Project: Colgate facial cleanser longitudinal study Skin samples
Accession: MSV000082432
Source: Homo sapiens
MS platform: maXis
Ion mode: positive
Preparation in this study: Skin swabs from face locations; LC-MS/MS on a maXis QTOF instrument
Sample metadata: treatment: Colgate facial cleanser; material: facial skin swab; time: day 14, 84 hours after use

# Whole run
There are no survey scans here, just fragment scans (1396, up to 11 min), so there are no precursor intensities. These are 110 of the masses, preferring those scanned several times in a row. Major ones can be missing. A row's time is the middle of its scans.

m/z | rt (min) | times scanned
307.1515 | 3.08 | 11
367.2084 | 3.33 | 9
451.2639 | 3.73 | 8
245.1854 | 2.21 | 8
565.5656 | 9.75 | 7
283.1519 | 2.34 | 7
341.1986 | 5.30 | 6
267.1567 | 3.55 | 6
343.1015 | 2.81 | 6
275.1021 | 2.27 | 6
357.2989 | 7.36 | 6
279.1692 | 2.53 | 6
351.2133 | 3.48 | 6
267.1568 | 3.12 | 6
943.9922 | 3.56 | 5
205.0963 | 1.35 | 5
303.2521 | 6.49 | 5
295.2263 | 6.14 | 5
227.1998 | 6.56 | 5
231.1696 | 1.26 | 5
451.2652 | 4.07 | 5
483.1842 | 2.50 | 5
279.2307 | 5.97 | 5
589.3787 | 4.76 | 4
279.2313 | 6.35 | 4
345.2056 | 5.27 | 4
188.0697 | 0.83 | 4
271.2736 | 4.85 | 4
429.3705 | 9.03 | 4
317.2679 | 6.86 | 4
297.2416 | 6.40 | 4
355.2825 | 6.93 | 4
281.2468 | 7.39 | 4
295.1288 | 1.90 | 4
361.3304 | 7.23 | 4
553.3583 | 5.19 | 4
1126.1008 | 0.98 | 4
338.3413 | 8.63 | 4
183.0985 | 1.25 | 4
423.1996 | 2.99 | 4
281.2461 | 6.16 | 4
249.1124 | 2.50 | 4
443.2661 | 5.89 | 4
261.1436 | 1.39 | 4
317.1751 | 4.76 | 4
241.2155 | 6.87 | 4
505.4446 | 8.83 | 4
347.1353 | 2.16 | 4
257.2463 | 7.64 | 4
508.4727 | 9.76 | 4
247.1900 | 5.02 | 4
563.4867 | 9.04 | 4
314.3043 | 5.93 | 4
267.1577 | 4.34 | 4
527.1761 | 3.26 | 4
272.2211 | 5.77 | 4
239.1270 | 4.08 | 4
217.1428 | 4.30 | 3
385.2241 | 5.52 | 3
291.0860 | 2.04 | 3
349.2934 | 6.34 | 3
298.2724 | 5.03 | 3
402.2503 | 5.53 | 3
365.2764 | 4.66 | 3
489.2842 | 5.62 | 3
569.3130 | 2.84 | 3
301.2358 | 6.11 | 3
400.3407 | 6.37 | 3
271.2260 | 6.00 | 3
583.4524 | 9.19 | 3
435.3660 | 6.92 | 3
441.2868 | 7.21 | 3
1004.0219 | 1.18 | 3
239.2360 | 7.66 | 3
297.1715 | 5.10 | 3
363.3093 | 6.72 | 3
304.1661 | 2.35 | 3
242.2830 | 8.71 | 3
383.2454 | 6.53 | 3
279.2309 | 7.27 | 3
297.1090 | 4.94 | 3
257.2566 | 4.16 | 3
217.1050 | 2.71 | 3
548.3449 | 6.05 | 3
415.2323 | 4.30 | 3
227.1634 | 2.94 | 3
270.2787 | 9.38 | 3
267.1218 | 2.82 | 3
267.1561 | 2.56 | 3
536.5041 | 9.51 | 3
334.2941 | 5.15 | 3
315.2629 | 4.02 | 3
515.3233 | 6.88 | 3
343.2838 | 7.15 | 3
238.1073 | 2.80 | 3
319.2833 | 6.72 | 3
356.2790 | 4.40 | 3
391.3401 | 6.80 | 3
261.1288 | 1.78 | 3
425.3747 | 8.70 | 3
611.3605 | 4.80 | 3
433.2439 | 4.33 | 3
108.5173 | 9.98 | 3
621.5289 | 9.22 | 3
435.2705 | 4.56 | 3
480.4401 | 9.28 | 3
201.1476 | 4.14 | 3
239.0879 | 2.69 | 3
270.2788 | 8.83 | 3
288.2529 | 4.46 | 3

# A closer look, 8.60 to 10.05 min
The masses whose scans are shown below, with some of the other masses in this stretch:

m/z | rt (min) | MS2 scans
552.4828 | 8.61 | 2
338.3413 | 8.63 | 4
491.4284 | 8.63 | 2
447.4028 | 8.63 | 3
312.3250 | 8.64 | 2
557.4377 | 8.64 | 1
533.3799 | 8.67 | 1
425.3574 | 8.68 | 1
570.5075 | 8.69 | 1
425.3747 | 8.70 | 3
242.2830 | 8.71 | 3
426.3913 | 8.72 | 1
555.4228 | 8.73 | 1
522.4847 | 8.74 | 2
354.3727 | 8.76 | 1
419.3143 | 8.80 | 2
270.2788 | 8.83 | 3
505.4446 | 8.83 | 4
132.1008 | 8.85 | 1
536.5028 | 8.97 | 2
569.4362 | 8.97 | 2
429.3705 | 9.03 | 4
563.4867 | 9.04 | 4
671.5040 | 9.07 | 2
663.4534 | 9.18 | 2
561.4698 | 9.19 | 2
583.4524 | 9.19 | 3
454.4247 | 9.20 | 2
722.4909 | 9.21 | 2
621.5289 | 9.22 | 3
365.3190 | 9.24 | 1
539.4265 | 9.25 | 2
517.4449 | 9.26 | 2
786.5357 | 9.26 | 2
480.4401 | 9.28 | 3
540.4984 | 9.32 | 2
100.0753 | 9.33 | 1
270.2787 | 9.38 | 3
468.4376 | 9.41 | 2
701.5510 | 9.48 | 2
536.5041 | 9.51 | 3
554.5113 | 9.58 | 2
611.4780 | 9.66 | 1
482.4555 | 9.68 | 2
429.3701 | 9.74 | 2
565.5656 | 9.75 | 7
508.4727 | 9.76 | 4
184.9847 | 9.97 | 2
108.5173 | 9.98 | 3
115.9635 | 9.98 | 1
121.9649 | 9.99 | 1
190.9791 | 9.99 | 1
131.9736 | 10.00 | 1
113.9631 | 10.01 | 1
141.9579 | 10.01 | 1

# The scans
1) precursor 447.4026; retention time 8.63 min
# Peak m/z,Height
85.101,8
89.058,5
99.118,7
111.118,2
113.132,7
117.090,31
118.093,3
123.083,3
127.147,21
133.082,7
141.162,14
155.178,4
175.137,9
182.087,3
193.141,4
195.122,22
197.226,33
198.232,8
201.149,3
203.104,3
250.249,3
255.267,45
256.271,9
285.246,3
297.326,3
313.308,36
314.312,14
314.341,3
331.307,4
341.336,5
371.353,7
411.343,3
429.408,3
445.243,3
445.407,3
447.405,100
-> C26H55O5+; most likely C26H54O5 as [M+H]+. No structure assigned. Estimated probability 0.74.
Peak formulas, by exact mass:
- 85.101: C6H13+
- 113.132: C8H17+
- 117.090: C6H13O2+
- 127.147: C9H19+
- 141.162: C10H21+
- 195.122: C8H19O5+
- 197.226: C14H29+
- 201.149: C11H21O3+
- 255.267: C17H35O+
- 313.308: C20H41O2+
- 371.353: C23H47O3+ (loss of C3H8O2)
- 447.405: precursor
Structure candidates for C26H54O5 [M+H]+, most likely first:
- CCCCCCCCCCCCCCOCC(C)OCC(C)OCC(C)OCC(C)O (in silico) (0.15)
- CCCCCCCCCCC(CCC)OC(C)COC(C)COC(C)COC(C)CO (0.06)
- something else (0.79)

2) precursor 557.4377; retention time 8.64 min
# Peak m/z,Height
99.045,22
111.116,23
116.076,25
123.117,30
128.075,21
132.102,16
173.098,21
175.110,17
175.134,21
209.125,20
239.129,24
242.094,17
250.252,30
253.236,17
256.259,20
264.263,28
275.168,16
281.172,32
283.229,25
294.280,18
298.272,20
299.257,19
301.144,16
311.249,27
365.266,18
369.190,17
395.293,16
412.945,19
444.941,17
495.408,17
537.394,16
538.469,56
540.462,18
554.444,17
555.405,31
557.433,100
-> Ion formula probably C30H62NaO7+. This ion alone may not settle the call. Much of the strong signal is not assigned to this ion.

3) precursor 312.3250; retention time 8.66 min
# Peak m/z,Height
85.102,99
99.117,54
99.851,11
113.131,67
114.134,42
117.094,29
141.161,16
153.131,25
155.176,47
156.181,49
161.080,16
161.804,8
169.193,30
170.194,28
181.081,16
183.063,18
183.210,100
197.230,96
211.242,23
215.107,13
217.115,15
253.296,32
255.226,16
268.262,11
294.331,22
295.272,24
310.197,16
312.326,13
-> C20H42NO+; most likely C20H41NO as [M+H]+. No structure assigned. Much of the strong signal is not assigned to this ion.

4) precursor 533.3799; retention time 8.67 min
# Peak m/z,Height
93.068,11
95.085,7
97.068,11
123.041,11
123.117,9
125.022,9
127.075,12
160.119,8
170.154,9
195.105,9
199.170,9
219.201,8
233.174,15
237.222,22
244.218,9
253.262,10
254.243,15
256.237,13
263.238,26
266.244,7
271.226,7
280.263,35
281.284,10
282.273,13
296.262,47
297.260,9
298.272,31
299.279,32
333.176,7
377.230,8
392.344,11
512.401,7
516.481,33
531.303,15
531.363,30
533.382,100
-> Low-mass fragments fit 123.117 C9H15+, 95.085 C7H11+.

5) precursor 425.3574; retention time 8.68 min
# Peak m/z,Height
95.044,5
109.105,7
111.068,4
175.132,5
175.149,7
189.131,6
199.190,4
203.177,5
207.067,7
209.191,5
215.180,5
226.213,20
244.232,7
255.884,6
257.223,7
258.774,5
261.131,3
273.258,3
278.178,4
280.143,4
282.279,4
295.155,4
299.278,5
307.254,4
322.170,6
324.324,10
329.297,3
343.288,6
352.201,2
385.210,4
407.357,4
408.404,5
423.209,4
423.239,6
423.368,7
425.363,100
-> Ion formula probably C24H50NaO4+. This ion alone may not settle the call.

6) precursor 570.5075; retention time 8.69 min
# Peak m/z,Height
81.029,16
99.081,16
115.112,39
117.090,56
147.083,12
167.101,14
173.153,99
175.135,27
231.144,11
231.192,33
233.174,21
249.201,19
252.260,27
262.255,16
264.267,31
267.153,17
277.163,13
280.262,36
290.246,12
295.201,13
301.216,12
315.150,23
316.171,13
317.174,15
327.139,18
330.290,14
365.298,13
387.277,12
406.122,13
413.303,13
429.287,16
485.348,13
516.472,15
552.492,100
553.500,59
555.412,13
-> Ion formula probably C34H68NO5+.

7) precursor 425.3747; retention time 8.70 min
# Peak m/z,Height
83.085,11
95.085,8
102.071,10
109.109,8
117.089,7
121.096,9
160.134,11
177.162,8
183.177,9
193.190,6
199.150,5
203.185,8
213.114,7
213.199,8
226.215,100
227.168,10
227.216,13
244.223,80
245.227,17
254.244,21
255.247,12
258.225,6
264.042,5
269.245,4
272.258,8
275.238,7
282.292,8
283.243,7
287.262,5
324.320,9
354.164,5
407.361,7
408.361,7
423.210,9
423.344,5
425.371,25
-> Composition C30H49O+; not identified further. A better scan would help confirm this. Much of the strong signal is not assigned to this ion.

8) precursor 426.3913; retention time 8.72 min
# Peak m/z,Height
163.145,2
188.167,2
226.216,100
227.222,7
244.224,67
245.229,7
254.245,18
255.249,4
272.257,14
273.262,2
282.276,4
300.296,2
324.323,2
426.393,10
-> Ion formula probably C26H52NO3+. A better scan would help confirm this. Estimated probability 0.81.
Peak formulas, by exact mass:
- 226.216: C14H28NO+
- 272.257: C16H34NO2+
- 426.393: precursor

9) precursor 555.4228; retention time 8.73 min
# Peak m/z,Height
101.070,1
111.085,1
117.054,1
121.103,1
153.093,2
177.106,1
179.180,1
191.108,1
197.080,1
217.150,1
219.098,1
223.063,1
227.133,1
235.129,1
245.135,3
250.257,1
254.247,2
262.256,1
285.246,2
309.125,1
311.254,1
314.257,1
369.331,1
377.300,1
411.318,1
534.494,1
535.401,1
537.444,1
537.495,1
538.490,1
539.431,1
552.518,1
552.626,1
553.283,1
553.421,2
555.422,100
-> Ion formula probably C30H60NaO7+. This ion alone may not settle the call.

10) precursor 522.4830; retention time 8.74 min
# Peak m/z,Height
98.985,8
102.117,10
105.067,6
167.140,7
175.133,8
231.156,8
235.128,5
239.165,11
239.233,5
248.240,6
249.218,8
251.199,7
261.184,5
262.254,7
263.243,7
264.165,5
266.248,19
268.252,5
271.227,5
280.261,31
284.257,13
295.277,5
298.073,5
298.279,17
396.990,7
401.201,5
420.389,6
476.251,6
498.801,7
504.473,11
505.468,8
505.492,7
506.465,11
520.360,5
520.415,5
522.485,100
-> Composition C33H64NO3+; not identified further. A better scan would help confirm this.

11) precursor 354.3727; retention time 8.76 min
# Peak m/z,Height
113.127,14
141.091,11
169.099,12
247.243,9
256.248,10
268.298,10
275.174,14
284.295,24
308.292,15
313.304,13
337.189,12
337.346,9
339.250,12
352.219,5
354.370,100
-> Ion formula probably C23H48NO+.

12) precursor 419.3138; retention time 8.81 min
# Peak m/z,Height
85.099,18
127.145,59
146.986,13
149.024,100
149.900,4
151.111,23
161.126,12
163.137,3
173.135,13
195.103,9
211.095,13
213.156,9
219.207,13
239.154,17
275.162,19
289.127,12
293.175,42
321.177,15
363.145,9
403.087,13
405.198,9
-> C26H43O4+; most likely C26H42O4 as [M+H]+. No structure assigned. Estimated probability 0.80.
Peak formulas, by exact mass:
- 149.024: C8H5O3+
- 151.111: C10H15O+
- 195.103: C11H15O3+
- 211.095: C11H15O4+
- 275.162: C17H23O3+
- 293.175: C17H25O4+
Structure candidates for C26H42O4 [M+H]+, most likely first:
- Diisononyl phthalate, CC(C)CCCCCCOC(=O)c1ccccc1C(=O)OCCCCCCC(C)C (0.04)
- Di(2,6-dimethyl-4-heptyl) phthalate, CC(C)CC(CC(C)C)OC(=O)c1ccccc1C(=O)OC(CC(C)C)CC(C)C (0.04)
- Bis(3,5,5-trimethylhexyl) phthalate, CC(CCOC(=O)c1ccccc1C(=O)OCCC(C)CC(C)(C)C)CC(C)(C)C (0.04)
- Dinonyl phthalate, CCCCCCCCCOC(=O)c1ccccc1C(=O)OCCCCCCCCC (0.04)
- bis(4,5-dimethylheptyl) benzene-1,2-dicarboxylate, CCC(C)C(C)CCCOC(=O)c1ccccc1C(=O)OCCCC(C)C(C)CC (0.04)
- something else (0.80)

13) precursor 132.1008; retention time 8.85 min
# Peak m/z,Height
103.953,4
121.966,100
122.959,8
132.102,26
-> Ion formula probably C6H14NO2+. A better scan would help confirm this. Much of the strong signal is not assigned to this ion.

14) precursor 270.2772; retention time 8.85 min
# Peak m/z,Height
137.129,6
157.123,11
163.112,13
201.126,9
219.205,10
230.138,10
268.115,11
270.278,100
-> Ion formula probably C17H36NO+. A better scan would help confirm this.

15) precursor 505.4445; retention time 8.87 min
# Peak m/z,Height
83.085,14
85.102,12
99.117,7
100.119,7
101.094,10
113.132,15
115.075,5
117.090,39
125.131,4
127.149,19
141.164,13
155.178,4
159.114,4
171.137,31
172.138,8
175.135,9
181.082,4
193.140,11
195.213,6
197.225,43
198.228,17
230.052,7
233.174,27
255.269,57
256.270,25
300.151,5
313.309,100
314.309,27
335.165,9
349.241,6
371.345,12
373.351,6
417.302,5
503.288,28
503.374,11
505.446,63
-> Ion formula probably C29H61O6+. Estimated probability 0.55.
Peak formulas, by exact mass:
- 83.085: C6H11+
- 85.102: C6H13+
- 99.117: C7H15+
- 113.132: C8H17+
- 115.075: C6H11O2+
- 117.090: C6H13O2+
- 127.149: C9H19+
- 141.164: C10H21+
- 155.178: C11H23+
- 171.137: C10H19O2+
- 197.225: C14H29+
- 233.174: C12H25O4+
- 255.269: C17H35O+
- 313.309: C20H41O2+
- 505.446: precursor
Structure candidates for C29H60O6 [M+H]+, most likely first:
- CCCCCCCCCCCCCCOCC(C)OCC(C)OCC(C)OCC(C)OCC(C)O (in silico) (0.14)
- something else (0.86)

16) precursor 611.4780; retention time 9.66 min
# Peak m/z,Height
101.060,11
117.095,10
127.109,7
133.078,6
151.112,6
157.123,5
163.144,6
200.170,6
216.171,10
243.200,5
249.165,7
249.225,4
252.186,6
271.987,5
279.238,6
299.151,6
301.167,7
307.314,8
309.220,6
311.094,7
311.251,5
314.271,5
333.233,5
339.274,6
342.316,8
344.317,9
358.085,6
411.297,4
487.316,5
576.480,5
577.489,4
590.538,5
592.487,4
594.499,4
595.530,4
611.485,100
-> Precursor loses H2S to 577.489. Low-mass fragments fit 157.123 C9H17O2+.

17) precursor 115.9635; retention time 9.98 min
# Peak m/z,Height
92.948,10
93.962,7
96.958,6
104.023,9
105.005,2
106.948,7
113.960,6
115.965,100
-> Reads as inorganic or metal-containing ion. A better scan would help confirm this. Estimated probability 0.73.

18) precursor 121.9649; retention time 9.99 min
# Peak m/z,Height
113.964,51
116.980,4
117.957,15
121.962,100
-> Reads as inorganic or metal-containing ion. A better scan would help confirm this. Estimated probability 0.74.

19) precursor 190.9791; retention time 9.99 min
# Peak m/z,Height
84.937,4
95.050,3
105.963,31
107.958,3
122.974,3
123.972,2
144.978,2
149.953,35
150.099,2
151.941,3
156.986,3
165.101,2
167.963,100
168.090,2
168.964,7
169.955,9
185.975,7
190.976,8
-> Reads as inorganic or metal-containing ion. Estimated probability 0.80.

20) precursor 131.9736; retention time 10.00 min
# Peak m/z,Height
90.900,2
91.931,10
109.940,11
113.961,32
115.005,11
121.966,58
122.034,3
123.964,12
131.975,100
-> Reads as inorganic or metal-containing ion. Estimated probability 0.80.

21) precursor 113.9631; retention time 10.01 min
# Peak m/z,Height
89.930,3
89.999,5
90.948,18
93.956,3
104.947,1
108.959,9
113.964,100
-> Likely iron adduct ion: FeC2H4NO+. A better scan would help confirm this. Estimated probability 0.94.

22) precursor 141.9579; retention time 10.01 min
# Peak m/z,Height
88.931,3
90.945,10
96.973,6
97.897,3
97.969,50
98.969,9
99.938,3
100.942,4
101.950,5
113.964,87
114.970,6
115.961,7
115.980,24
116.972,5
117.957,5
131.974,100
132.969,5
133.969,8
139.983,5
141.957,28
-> Reads as inorganic or metal-containing ion. Estimated probability 0.80.

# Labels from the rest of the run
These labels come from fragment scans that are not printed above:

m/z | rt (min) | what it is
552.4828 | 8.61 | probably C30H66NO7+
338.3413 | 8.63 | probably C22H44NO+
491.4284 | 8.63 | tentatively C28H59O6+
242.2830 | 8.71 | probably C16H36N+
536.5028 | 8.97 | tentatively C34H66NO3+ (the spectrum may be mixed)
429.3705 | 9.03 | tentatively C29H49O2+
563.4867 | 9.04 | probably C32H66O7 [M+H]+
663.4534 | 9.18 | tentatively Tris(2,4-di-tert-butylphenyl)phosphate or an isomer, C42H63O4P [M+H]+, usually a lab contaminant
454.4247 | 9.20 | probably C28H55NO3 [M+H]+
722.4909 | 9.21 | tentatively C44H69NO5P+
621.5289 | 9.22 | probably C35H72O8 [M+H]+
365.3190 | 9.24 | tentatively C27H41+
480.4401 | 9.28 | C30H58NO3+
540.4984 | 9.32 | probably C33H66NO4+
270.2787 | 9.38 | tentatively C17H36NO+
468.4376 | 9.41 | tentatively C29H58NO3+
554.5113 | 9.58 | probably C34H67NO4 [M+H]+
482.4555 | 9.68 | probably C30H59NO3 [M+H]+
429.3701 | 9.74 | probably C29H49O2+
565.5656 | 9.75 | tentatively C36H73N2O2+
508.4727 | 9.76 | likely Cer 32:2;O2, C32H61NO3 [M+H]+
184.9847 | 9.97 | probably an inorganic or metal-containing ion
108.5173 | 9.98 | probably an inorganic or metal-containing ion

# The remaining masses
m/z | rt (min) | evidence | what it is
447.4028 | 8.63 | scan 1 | probably C26H54O5 [M+H]+
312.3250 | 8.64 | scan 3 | probably C20H41NO [M+H]+ (the spectrum may be mixed)
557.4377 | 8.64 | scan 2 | tentatively C30H62NaO7+ (the spectrum may be mixed)
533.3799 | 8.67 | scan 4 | no label
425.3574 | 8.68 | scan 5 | tentatively C24H50NaO4+
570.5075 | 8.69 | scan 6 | tentatively C34H68NO5+
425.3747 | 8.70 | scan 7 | probably C30H49O+ (the spectrum may be mixed)
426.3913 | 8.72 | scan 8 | tentatively C26H52NO3+
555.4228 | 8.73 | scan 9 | tentatively C30H60NaO7+
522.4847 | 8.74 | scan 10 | probably C33H64NO3+
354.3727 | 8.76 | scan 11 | tentatively C23H48NO+
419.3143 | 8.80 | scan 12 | probably C26H42O4 [M+H]+
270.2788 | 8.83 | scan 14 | tentatively C17H36NO+
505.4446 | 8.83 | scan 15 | tentatively C29H61O6+
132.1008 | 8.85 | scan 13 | tentatively C6H14NO2+ (the spectrum may be mixed)
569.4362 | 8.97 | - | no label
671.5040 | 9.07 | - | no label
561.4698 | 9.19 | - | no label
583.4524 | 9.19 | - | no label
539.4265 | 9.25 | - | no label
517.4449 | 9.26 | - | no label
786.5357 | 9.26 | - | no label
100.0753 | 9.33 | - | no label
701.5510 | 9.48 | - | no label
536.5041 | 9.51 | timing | probably [M+H-H2O]+ of the molecule that gives 554.5113 (C34H67NO4)
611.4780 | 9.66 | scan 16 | no label
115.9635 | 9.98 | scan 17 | probably an inorganic or metal-containing ion
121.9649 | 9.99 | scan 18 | probably an inorganic or metal-containing ion
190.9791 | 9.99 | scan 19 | probably an inorganic or metal-containing ion
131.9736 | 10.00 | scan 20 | probably an inorganic or metal-containing ion
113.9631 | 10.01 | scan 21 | probably an iron adduct ion
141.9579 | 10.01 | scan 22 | probably an inorganic or metal-containing ion

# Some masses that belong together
- At 9.58 min, 2 masses probably come from one molecule, C34H67NO4: 554.5113 [M+H]+ and 536.5041 [M+H-H2O]+.